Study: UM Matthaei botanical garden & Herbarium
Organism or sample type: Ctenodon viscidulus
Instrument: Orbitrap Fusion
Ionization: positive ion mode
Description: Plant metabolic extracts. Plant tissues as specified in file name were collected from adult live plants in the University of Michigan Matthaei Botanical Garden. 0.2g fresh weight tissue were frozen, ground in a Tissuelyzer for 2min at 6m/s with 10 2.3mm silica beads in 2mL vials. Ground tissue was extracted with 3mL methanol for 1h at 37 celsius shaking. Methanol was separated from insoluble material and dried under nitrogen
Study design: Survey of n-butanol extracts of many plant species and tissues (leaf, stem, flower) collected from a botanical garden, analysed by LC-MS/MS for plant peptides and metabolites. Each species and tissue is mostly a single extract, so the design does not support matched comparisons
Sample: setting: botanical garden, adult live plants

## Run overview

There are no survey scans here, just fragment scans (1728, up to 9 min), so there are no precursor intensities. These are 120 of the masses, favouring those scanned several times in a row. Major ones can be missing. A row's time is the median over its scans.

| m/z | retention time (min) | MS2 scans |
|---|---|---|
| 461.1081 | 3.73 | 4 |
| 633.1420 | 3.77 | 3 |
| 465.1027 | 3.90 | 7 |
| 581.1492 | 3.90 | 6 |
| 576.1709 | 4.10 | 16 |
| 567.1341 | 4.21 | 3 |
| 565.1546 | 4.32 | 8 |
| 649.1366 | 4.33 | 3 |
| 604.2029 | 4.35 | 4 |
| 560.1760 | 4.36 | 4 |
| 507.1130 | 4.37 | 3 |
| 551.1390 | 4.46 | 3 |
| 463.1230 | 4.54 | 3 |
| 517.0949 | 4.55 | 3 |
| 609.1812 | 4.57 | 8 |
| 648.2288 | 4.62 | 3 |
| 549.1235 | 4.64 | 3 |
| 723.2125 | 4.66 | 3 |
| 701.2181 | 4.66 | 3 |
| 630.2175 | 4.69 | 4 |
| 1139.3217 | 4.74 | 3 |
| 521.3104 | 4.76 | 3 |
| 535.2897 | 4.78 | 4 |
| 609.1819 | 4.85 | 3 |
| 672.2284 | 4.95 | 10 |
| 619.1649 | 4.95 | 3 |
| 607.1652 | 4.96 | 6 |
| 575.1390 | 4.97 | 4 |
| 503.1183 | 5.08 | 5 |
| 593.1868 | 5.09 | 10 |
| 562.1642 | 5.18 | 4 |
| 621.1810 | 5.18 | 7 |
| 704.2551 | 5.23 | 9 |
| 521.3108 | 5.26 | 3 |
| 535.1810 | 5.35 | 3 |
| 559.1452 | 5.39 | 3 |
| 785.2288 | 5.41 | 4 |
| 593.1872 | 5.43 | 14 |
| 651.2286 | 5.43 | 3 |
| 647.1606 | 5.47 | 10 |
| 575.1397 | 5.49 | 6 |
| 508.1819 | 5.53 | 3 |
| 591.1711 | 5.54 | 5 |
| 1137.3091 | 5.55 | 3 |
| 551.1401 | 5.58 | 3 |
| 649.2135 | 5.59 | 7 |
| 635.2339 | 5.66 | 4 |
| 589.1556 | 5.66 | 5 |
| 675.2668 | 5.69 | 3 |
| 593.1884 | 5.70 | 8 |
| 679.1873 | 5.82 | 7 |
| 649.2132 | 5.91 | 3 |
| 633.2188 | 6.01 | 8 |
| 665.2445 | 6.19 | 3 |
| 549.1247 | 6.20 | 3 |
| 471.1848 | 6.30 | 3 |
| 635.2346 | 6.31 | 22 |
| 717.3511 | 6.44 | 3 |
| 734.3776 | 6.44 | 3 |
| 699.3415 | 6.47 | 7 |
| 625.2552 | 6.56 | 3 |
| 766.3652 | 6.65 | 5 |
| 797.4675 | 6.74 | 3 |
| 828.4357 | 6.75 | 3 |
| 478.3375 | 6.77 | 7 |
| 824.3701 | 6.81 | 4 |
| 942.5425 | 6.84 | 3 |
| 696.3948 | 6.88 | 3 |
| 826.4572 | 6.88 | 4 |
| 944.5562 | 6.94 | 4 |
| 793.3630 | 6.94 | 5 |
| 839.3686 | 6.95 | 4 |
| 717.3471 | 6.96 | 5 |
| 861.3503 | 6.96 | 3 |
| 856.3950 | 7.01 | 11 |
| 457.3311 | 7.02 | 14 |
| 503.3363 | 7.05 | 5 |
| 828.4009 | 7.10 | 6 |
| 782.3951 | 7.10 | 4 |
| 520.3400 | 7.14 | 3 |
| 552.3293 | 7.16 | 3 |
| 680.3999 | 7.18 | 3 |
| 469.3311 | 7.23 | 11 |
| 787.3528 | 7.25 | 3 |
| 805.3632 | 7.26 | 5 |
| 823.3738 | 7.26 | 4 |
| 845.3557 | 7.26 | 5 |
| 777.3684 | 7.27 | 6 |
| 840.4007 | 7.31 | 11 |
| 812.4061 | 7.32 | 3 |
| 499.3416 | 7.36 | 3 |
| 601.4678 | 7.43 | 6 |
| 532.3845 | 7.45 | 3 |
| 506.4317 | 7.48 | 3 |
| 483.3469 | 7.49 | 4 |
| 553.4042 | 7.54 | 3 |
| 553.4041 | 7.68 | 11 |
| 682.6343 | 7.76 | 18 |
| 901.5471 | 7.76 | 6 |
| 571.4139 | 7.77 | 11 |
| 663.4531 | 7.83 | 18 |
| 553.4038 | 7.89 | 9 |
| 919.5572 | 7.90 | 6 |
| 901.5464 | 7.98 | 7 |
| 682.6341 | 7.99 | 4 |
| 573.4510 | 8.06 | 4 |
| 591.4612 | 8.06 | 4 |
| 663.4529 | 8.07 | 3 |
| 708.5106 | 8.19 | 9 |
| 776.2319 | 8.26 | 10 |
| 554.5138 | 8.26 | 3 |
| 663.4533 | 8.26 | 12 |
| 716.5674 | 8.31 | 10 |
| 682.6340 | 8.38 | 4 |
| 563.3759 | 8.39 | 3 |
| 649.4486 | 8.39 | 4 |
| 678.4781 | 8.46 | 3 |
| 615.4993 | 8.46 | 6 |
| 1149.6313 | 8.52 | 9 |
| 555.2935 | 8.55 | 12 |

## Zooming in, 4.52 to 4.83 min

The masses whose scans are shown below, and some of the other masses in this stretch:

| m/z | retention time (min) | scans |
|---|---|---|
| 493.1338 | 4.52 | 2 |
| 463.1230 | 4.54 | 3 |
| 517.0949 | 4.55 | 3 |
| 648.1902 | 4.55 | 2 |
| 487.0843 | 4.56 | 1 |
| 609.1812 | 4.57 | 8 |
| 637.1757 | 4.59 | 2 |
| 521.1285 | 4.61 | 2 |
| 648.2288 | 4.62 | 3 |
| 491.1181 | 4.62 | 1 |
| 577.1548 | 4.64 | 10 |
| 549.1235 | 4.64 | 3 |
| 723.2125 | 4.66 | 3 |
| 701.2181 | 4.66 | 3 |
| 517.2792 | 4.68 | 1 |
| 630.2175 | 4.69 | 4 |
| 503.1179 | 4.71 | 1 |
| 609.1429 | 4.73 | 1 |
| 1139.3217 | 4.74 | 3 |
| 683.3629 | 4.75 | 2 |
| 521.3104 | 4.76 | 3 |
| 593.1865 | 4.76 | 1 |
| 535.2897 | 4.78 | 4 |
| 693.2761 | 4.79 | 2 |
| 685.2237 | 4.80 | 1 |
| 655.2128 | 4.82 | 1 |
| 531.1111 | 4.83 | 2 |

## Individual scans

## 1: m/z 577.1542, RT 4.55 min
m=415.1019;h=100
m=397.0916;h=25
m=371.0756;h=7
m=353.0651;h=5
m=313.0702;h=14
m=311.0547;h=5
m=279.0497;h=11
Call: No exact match. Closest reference: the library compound, CC1OC(c2c(O)cc3oc(-c4ccc(O)cc4)cc(=O)c3c2O)C(OC2OC(C)C(O)C(O)C2O)C(O)C1=O ([M+H]+ 561.1603), shifted by +15.9949 (+O). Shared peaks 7, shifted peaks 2. That gives C27H28O14 ([M+H]+). The formula is firmer than the structure.
Annotated peaks:
- 311.0547 = C17H11O6+
- 313.0702 = C17H13O6+
- 353.0651 = C19H13O7+
- 371.0756 = C19H15O8+
- 397.0916 = C21H17O8+
- 415.1019 = C21H19O9+

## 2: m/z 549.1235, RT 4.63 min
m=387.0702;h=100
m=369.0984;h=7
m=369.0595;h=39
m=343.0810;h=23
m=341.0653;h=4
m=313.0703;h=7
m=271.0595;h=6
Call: The ion is C25H25O14+. (p = 0.94).
Annotated peaks:
- 271.0595 = C15H11O5+
- 313.0703 = C17H13O6+
- 341.0653 = C18H13O7+
- 343.0810 = C18H15O7+
- 369.0595 = C19H13O8+
- 369.0984 = C20H17O7+
- 387.0702 = C19H15O9+

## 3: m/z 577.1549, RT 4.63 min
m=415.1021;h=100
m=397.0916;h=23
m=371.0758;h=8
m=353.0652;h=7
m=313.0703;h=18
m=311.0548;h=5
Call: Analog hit: a known compound | CC1OC(c2c(O)cc3oc(-c4ccc(O)cc4)cc(=O)c3c2O)C(OC2OC(C)C(O)C(O)C2O)C(O)C1=O | [M+H]+ | delta +15.9949 | +O. (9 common, 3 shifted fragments) So [M+H]+ of C27H28O14. The scaffold is a hypothesis.
Annotated peaks:
- 311.0548 = C17H11O6+
- 313.0703 = C17H13O6+
- 353.0652 = C19H13O7+
- 371.0758 = C19H15O8+
- 397.0916 = C21H17O8+
- 415.1021 = C21H19O9+

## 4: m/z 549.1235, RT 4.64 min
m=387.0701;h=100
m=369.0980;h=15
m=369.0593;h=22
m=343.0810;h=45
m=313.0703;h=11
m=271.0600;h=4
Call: The ion is C25H25O14+. (p = 0.94).
Annotated peaks:
- 271.0600 = C15H11O5+
- 313.0703 = C17H13O6+
- 343.0810 = C18H15O7+
- 369.0593 = C19H13O8+
- 369.0980 = C20H17O7+
- 387.0701 = C19H15O9+

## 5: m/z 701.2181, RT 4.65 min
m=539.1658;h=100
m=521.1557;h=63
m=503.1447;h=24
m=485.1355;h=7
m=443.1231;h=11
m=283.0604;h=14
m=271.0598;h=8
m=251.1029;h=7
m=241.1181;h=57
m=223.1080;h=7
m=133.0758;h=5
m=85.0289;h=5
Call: C25H41N4O17S+ fits the precursor's mass; [M+H]+ of C25H40N4O17S. Structure not assigned.
Annotated peaks:
- 85.0289 = C4H5O2+
- 133.0758 = C8H9N2+
- 223.1080 = C11H15N2O3+
- 241.1181 = C11H17N2O4+
- 251.1029 = C12H15N2O4+
- 485.1355 = C15H25N4O14+
- 521.1557 = C19H29N4O11S+
- 539.1658 = C19H31N4O12S+

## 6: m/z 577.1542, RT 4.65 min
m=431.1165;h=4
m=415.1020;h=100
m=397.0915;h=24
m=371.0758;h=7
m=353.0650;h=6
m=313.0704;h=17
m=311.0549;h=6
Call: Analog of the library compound (CC1OC(c2c(O)cc3oc(-c4ccc(O)cc4)cc(=O)c3c2O)C(OC2OC(C)C(O)C(O)C2O)C(O)C1=O); mass difference +15.9949, +O. 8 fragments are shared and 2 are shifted. That gives C27H28O14 ([M+H]+). The scaffold is a hypothesis.
Annotated peaks:
- 311.0549 = C17H11O6+
- 313.0704 = C17H13O6+
- 353.0650 = C19H13O7+
- 371.0758 = C19H15O8+
- 397.0915 = C21H17O8+
- 415.1020 = C21H19O9+

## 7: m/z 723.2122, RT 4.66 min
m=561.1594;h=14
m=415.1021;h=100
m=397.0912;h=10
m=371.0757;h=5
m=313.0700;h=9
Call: C33H39O18+; most likely C33H38O18 as [M+H]+. No structure assigned. (p = 0.88). Likely class: Flavonoids.
Annotated peaks:
- 313.0700 = C17H13O6+
- 371.0757 = C19H15O8+
- 397.0912 = C21H17O8+
- 415.1021 = C21H19O9+
- 561.1594 = C27H29O13+

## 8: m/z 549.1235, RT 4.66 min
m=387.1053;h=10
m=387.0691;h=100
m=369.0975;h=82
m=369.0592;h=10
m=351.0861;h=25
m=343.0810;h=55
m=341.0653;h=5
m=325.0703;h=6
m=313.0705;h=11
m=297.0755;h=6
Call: The ion is C25H25O14+. (p = 0.94).
Annotated peaks:
- 297.0755 = C17H13O5+
- 313.0705 = C17H13O6+
- 325.0703 = C18H13O6+
- 341.0653 = C18H13O7+
- 343.0810 = C18H15O7+
- 351.0861 = C20H15O6+
- 369.0592 = C19H13O8+
- 369.0975 = C20H17O7+

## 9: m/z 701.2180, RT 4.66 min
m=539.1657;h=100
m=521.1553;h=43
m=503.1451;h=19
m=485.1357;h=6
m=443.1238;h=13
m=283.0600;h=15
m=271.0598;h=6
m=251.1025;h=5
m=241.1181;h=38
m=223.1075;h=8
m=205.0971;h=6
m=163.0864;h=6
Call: Formula only (level 4): C25H40N4O17S, [M+H]+.
Annotated peaks:
- 163.0864 = C9H11N2O+
- 205.0971 = C11H13N2O2+
- 223.1075 = C11H15N2O3+
- 241.1181 = C11H17N2O4+
- 251.1025 = C12H15N2O4+
- 485.1357 = C15H25N4O14+
- 521.1553 = C19H29N4O11S+
- 539.1657 = C19H31N4O12S+

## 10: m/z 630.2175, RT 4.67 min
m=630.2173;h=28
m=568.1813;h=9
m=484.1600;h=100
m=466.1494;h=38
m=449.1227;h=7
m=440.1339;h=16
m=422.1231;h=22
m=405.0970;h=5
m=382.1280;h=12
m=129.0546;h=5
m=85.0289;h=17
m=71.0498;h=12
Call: The ion is C31H36NO13+. (p = 0.94).
Annotated peaks:
- 71.0498 = C4H7O+
- 85.0289 = C4H5O2+
- 129.0546 = C6H9O3+
- 382.1280 = C21H20NO6+
- 405.0970 = C23H17O7+
- 422.1231 = C23H20NO7+
- 440.1339 = C23H22NO8+
- 449.1227 = C25H21O8+
- 466.1494 = C25H24NO8+
- 484.1600 = C25H26NO9+
- 568.1813 = C29H30NO11+ (loss of C2H6O2)
- 630.2173 = C31H36NO13+ (precursor)

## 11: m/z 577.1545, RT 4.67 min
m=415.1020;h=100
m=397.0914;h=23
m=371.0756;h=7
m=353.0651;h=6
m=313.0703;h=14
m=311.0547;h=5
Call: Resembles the [M+H]+ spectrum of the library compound (CC1OC(c2c(O)cc3oc(-c4ccc(O)cc4)cc(=O)c3c2O)C(OC2OC(C)C(O)C(O)C2O)C(O)C1=O, m/z 561.1603); the precursor differs by +O. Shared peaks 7, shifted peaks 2. That gives C27H28O14 ([M+H]+). The link is tentative.
Annotated peaks:
- 311.0547 = C17H11O6+
- 313.0703 = C17H13O6+
- 353.0651 = C19H13O7+
- 371.0756 = C19H15O8+
- 397.0914 = C21H17O8+
- 415.1020 = C21H19O9+

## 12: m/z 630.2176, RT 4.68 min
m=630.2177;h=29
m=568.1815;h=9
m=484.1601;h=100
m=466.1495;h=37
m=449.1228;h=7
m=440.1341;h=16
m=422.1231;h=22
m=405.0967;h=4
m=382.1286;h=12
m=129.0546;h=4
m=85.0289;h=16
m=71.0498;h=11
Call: The ion is C31H36NO13+. (p = 0.94).
Annotated peaks:
- 71.0498 = C4H7O+
- 85.0289 = C4H5O2+
- 129.0546 = C6H9O3+
- 382.1286 = C21H20NO6+
- 405.0967 = C23H17O7+
- 422.1231 = C23H20NO7+
- 440.1341 = C23H22NO8+
- 449.1228 = C25H21O8+
- 466.1495 = C25H24NO8+
- 484.1601 = C25H26NO9+
- 568.1815 = C29H30NO11+ (loss of C2H6O2)
- 630.2177 = C31H36NO13+ (precursor)

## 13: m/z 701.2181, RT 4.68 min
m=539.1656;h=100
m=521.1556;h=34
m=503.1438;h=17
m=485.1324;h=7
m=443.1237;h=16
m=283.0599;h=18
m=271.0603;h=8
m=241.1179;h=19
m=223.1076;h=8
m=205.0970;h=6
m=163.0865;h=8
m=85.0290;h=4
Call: Precursor loses C6H10O5 to 539.1656, C6H12O6 to 521.1556.

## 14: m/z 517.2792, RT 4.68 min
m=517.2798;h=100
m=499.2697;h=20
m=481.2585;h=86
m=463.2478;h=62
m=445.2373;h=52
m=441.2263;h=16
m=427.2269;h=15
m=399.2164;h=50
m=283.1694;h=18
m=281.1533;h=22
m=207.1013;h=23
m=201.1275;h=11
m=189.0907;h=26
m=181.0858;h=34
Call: The ion is C29H41O8+. (p = 0.98).
Annotated peaks:
- 181.0858 = C10H13O3+
- 189.0907 = C12H13O2+
- 201.1275 = C14H17O+
- 207.1013 = C12H15O3+
- 281.1533 = C19H21O2+
- 283.1694 = C19H23O2+
- 399.2164 = C24H31O5+
- 427.2269 = C29H31O3+
- 441.2263 = C26H33O6+ (loss of C3H8O2)
- 445.2373 = C29H33O4+
- 463.2478 = C29H35O5+ (loss of 3 H2O)
- 481.2585 = C29H37O6+ (loss of 2 H2O)
- 499.2697 = C29H39O7+ (loss of H2O)
- 517.2798 = C29H41O8+ (precursor)

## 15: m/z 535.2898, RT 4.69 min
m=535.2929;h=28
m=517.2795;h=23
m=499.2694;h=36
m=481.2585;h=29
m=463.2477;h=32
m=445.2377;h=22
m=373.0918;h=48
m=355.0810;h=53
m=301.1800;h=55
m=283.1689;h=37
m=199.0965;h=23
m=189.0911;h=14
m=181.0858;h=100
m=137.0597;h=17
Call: C29H43O9+; most likely C29H42O9 as [M+H]+. No structure assigned. (p = 0.84).
Annotated peaks:
- 137.0597 = C8H9O2+
- 181.0858 = C10H13O3+
- 189.0911 = C12H13O2+
- 199.0965 = C10H15O4+
- 283.1689 = C19H23O2+
- 301.1800 = C19H25O3+
- 445.2377 = C29H33O4+
- 463.2477 = C29H35O5+
- 481.2585 = C29H37O6+ (loss of 3 H2O)
- 499.2694 = C29H39O7+ (loss of 2 H2O)
- 517.2795 = C29H41O8+ (loss of H2O)
- 535.2929 = C29H43O9+ (precursor)

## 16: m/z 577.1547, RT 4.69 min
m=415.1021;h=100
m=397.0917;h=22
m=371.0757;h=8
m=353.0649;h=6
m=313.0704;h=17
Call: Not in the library, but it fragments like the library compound (CC1OC(c2c(O)cc3oc(-c4ccc(O)cc4)cc(=O)c3c2O)C(OC2OC(C)C(O)C(O)C2O)C(O)C1=O) offset by +15.9949 = +O. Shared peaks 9, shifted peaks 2. So [M+H]+ of C27H28O14. Most simply an extra oxygen (hydroxylated or oxidized form), position undetermined. The scaffold is a hypothesis.
Annotated peaks:
- 313.0704 = C17H13O6+
- 353.0649 = C19H13O7+
- 371.0757 = C19H15O8+
- 397.0917 = C21H17O8+
- 415.1021 = C21H19O9+

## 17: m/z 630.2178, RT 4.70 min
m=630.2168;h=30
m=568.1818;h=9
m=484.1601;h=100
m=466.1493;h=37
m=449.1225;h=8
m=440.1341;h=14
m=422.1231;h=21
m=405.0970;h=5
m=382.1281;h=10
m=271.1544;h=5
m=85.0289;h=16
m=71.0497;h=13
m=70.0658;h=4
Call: The ion is C31H36NO13+. (p = 0.94).
Annotated peaks:
- 70.0658 = C4H8N+
- 71.0497 = C4H7O+
- 85.0289 = C4H5O2+
- 271.1544 = C14H23O5+
- 382.1281 = C21H20NO6+
- 405.0970 = C23H17O7+
- 422.1231 = C23H20NO7+
- 440.1341 = C23H22NO8+
- 449.1225 = C25H21O8+
- 466.1493 = C25H24NO8+
- 484.1601 = C25H26NO9+
- 568.1818 = C29H30NO11+ (loss of C2H6O2)
- 630.2168 = C31H36NO13+ (precursor)

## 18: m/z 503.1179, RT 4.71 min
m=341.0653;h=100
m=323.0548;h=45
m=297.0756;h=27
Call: The ion is C24H23O12+. (p = 0.98).
Annotated peaks:
- 297.0756 = C17H13O5+
- 323.0548 = C18H11O6+
- 341.0653 = C18H13O7+

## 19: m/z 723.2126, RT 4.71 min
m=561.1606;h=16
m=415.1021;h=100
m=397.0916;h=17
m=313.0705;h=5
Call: C33H39O18+; most likely C33H38O18 as [M+H]+. No structure assigned. (p = 0.87). Likely class: Flavonoids.
Annotated peaks:
- 313.0705 = C17H13O6+
- 397.0916 = C21H17O8+
- 415.1021 = C21H19O9+
- 561.1606 = C27H29O13+

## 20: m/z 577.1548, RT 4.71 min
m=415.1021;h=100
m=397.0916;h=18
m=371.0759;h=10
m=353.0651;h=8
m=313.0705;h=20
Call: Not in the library, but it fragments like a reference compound (CC1OC(c2c(O)cc3oc(-c4ccc(O)cc4)cc(=O)c3c2O)C(OC2OC(C)C(O)C(O)C2O)C(O)C1=O) offset by +15.9949 = +O. (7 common, 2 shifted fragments) So [M+H]+ of C27H28O14. Treat the relationship as a lead only.
Annotated peaks:
- 313.0705 = C17H13O6+
- 353.0651 = C19H13O7+
- 371.0759 = C19H15O8+
- 397.0916 = C21H17O8+
- 415.1021 = C21H19O9+

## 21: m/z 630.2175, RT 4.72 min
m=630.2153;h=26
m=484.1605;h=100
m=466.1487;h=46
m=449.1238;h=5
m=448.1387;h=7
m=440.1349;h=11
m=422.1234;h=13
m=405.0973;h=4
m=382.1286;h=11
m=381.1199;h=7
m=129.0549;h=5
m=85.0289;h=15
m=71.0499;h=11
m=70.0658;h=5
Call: The ion is C31H36NO13+. (p = 0.94).
Annotated peaks:
- 70.0658 = C4H8N+
- 71.0499 = C4H7O+
- 85.0289 = C4H5O2+
- 129.0549 = C6H9O3+
- 381.1199 = C18H21O9+
- 382.1286 = C21H20NO6+
- 405.0973 = C23H17O7+
- 422.1234 = C23H20NO7+
- 440.1349 = C23H22NO8+
- 448.1387 = C25H22NO7+
- 449.1238 = C25H21O8+
- 466.1487 = C25H24NO8+
- 484.1605 = C25H26NO9+
- 630.2153 = C31H36NO13+ (precursor)

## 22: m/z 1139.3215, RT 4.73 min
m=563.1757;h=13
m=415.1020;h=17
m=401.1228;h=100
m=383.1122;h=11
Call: Ion formula probably C54H59O27+. This scan alone may not settle the call. (p = 0.90).
Annotated peaks:
- 383.1122 = C21H19O7+
- 401.1228 = C21H21O8+
- 415.1020 = C21H19O9+

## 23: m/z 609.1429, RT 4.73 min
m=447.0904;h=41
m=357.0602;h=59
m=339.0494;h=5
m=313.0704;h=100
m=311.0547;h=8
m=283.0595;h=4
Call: Ion formula probably C27H29O16+. (p = 0.74).
Annotated peaks:
- 283.0595 = C16H11O5+
- 311.0547 = C17H11O6+
- 313.0704 = C17H13O6+
- 339.0494 = C18H11O7+
- 357.0602 = C18H13O8+
- 447.0904 = C21H19O11+

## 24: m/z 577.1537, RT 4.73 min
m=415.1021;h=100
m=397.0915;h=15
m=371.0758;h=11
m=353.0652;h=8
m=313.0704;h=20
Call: C27H29O14+; most likely C27H28O14 as [M+H]+. No structure assigned. (p = 0.71). Likely class: Flavonoids.
Annotated peaks:
- 313.0704 = C17H13O6+
- 353.0652 = C19H13O7+
- 371.0758 = C19H15O8+
- 397.0915 = C21H17O8+
- 415.1021 = C21H19O9+

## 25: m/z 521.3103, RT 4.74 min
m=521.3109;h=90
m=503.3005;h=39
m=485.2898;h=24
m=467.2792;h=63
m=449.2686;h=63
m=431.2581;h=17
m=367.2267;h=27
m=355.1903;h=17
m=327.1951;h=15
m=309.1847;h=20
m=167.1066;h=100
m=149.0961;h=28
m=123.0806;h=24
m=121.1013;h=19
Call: The ion is C29H45O8+. (p = 0.95).
Annotated peaks:
- 121.1013 = C9H13+
- 123.0806 = C8H11O+
- 149.0961 = C10H13O+
- 167.1066 = C10H15O2+
- 327.1951 = C21H27O3+
- 431.2581 = C29H35O3+
- 449.2686 = C29H37O4+
- 467.2792 = C29H39O5+ (loss of 3 H2O)
- 485.2898 = C29H41O6+ (loss of 2 H2O)
- 503.3005 = C29H43O7+ (loss of H2O)
- 521.3109 = C29H45O8+ (precursor)

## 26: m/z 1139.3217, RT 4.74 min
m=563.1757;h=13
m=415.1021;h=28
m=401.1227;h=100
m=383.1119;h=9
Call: The ion is C54H59O27+. This scan alone may not settle the call. (p = 0.91).
Annotated peaks:
- 383.1119 = C21H19O7+
- 401.1227 = C21H21O8+
- 415.1021 = C21H19O9+

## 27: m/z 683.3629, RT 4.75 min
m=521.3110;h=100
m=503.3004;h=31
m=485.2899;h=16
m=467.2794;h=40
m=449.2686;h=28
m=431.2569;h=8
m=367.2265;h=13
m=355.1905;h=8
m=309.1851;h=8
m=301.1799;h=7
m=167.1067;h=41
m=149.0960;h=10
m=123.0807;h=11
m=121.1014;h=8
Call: C35H55O13+; most likely C35H54O13 as [M+H]+. No structure assigned. (p = 0.85).
Annotated peaks:
- 121.1014 = C9H13+
- 123.0807 = C8H11O+
- 149.0960 = C10H13O+
- 167.1067 = C10H15O2+
- 301.1799 = C19H25O3+
- 309.1851 = C21H25O2+
- 355.1905 = C22H27O4+
- 367.2265 = C24H31O3+
- 485.2899 = C29H41O6+
- 503.3004 = C29H43O7+
- 521.3110 = C29H45O8+

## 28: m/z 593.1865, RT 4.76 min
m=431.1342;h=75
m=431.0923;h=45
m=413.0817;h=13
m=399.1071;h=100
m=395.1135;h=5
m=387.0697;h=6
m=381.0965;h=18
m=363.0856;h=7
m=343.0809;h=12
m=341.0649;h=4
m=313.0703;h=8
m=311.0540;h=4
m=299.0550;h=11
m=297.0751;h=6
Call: Ion formula probably C28H33O14+. (p = 0.73).
Annotated peaks:
- 297.0751 = C17H13O5+
- 299.0550 = C16H11O6+
- 311.0540 = C17H11O6+
- 313.0703 = C17H13O6+
- 341.0649 = C18H13O7+
- 343.0809 = C18H15O7+
- 381.0965 = C21H17O7+
- 387.0697 = C19H15O9+
- 395.1135 = C22H19O7+
- 399.1071 = C21H19O8+
- 431.1342 = C22H23O9+

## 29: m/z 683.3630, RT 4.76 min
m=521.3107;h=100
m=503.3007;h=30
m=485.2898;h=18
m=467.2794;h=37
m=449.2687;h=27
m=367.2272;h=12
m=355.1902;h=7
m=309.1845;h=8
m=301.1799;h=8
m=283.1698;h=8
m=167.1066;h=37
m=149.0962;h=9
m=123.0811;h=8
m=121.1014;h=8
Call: C35H55O13+; most likely C35H54O13 as [M+H]+. No structure assigned. (p = 0.85).
Annotated peaks:
- 121.1014 = C9H13+
- 123.0811 = C8H11O+
- 149.0962 = C10H13O+
- 167.1066 = C10H15O2+
- 283.1698 = C19H23O2+
- 301.1799 = C19H25O3+
- 309.1845 = C21H25O2+
- 355.1902 = C22H27O4+
- 367.2272 = C24H31O3+
- 485.2898 = C29H41O6+
- 503.3007 = C29H43O7+
- 521.3107 = C29H45O8+

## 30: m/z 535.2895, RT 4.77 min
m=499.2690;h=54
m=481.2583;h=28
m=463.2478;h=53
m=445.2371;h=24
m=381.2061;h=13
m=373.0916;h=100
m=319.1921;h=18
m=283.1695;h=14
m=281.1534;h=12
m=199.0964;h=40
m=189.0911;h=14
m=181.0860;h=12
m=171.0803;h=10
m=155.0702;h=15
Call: C29H43O9+; most likely C29H42O9 as [M+H]+. No structure assigned. (p = 0.93).
Annotated peaks:
- 155.0702 = C8H11O3+
- 171.0803 = C12H11O+
- 181.0860 = C10H13O3+
- 189.0911 = C12H13O2+
- 199.0964 = C10H15O4+
- 281.1534 = C19H21O2+
- 283.1695 = C19H23O2+
- 319.1921 = C19H27O4+
- 445.2371 = C29H33O4+
- 463.2478 = C29H35O5+
- 481.2583 = C29H37O6+ (loss of 3 H2O)
- 499.2690 = C29H39O7+ (loss of 2 H2O)

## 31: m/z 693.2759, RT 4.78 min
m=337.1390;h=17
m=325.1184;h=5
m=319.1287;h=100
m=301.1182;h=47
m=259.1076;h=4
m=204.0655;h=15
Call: C35H41N4O11+; most likely C35H40N4O11 as [M+H]+. No structure assigned. (p = 0.74). Likely class: Tetrapyrroles and derivatives.
Candidates for C35H40N4O11 [M+H]+, with the chance of each:
- COC(=O)C1C(=O)c2c([nH]c(Cc3[nH]c(C=O)c(C)c3CCO)c2C)C1c1[nH]c(C=C2NC(=O)C(C(O)CO)=C2CO)c(C)c1CCC(=O)O (in silico) (0.11)
- something else (0.89)
Annotated peaks:
- 204.0655 = C11H10NO3+
- 259.1076 = C14H15N2O3+
- 301.1182 = C16H17N2O4+
- 319.1287 = C16H19N2O5+
- 325.1184 = C18H17N2O4+
- 337.1390 = C16H21N2O6+

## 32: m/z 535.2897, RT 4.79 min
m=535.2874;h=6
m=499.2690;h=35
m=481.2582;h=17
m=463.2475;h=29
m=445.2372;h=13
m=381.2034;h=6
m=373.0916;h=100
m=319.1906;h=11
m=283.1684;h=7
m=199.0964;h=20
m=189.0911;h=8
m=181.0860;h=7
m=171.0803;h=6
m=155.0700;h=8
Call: C29H43O9+; most likely C29H42O9 as [M+H]+. No structure assigned. (p = 0.92).
Annotated peaks:
- 155.0700 = C8H11O3+
- 171.0803 = C12H11O+
- 181.0860 = C10H13O3+
- 189.0911 = C12H13O2+
- 199.0964 = C10H15O4+
- 283.1684 = C19H23O2+
- 319.1906 = C19H27O4+
- 445.2372 = C29H33O4+
- 463.2475 = C29H35O5+
- 481.2582 = C29H37O6+ (loss of 3 H2O)
- 499.2690 = C29H39O7+ (loss of 2 H2O)
- 535.2874 = C29H43O9+ (precursor)

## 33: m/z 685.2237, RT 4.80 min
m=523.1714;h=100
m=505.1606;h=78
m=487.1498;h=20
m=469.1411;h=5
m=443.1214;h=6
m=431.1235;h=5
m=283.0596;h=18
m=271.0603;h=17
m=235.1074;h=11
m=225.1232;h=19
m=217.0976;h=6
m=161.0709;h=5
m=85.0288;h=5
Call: Ion formula probably C38H37O12+. This scan alone may not settle the call.

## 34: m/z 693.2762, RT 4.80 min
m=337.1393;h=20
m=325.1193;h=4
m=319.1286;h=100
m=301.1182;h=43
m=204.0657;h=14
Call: C35H41N4O11+; most likely C35H40N4O11 as [M+H]+. No structure assigned. (p = 0.74). Likely class: Tetrapyrroles and derivatives.
Candidates for C35H40N4O11 [M+H]+, with the chance of each:
- COC(=O)C1C(=O)c2c([nH]c(Cc3[nH]c(C=O)c(C)c3CCO)c2C)C1c1[nH]c(C=C2NC(=O)C(C(O)CO)=C2CO)c(C)c1CCC(=O)O (in silico) (0.11)
- something else (0.89)
Annotated peaks:
- 204.0657 = C11H10NO3+
- 301.1182 = C16H17N2O4+
- 319.1286 = C16H19N2O5+
- 325.1193 = C18H17N2O4+
- 337.1393 = C16H21N2O6+

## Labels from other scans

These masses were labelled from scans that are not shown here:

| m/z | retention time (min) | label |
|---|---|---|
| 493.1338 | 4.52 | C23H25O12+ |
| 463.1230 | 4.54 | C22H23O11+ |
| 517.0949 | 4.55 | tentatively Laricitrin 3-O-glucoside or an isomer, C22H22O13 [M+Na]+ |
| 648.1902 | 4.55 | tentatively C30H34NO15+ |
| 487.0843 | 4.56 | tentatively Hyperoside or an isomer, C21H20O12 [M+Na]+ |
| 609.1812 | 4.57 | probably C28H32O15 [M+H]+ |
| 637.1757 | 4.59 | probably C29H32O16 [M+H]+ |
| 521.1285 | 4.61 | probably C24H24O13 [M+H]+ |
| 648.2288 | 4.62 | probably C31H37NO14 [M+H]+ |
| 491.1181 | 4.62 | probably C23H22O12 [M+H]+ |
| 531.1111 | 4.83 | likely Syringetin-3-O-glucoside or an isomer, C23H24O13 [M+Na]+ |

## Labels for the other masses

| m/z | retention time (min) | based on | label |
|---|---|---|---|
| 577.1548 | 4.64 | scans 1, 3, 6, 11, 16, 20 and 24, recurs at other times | probably C27H28O14 [M+H]+ (perhaps background, or a peak's tail) |
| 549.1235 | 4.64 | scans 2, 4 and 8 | C25H25O14+ |
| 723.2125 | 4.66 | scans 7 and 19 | probably C33H38O18 [M+H]+ |
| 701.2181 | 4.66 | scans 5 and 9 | probably C25H40N4O17S [M+H]+ |
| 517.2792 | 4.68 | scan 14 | C29H41O8+ |
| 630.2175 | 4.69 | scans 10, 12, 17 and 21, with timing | probably [M+H-H2O]+ of the molecule that gives 648.2288 (C31H37NO14) |
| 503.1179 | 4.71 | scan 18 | C24H23O12+ |
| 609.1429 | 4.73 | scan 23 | tentatively C27H29O16+ |
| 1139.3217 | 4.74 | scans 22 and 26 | tentatively C54H59O27+ |
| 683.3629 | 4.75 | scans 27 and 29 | probably C35H54O13 [M+H]+ |
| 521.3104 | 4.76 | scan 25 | C29H45O8+ |
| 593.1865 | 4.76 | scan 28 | tentatively C28H33O14+ |
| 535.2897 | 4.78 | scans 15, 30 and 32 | probably C29H42O9 [M+H]+ |
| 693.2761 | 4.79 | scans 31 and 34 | probably C35H40N4O11 [M+H]+ |
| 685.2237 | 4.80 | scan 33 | tentatively C38H37O12+ |
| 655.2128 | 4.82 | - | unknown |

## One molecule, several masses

- At 4.62 min, 2 masses probably come from one molecule, C31H37NO14: 648.2288 [M+H]+ and 630.2175 [M+H-H2O]+.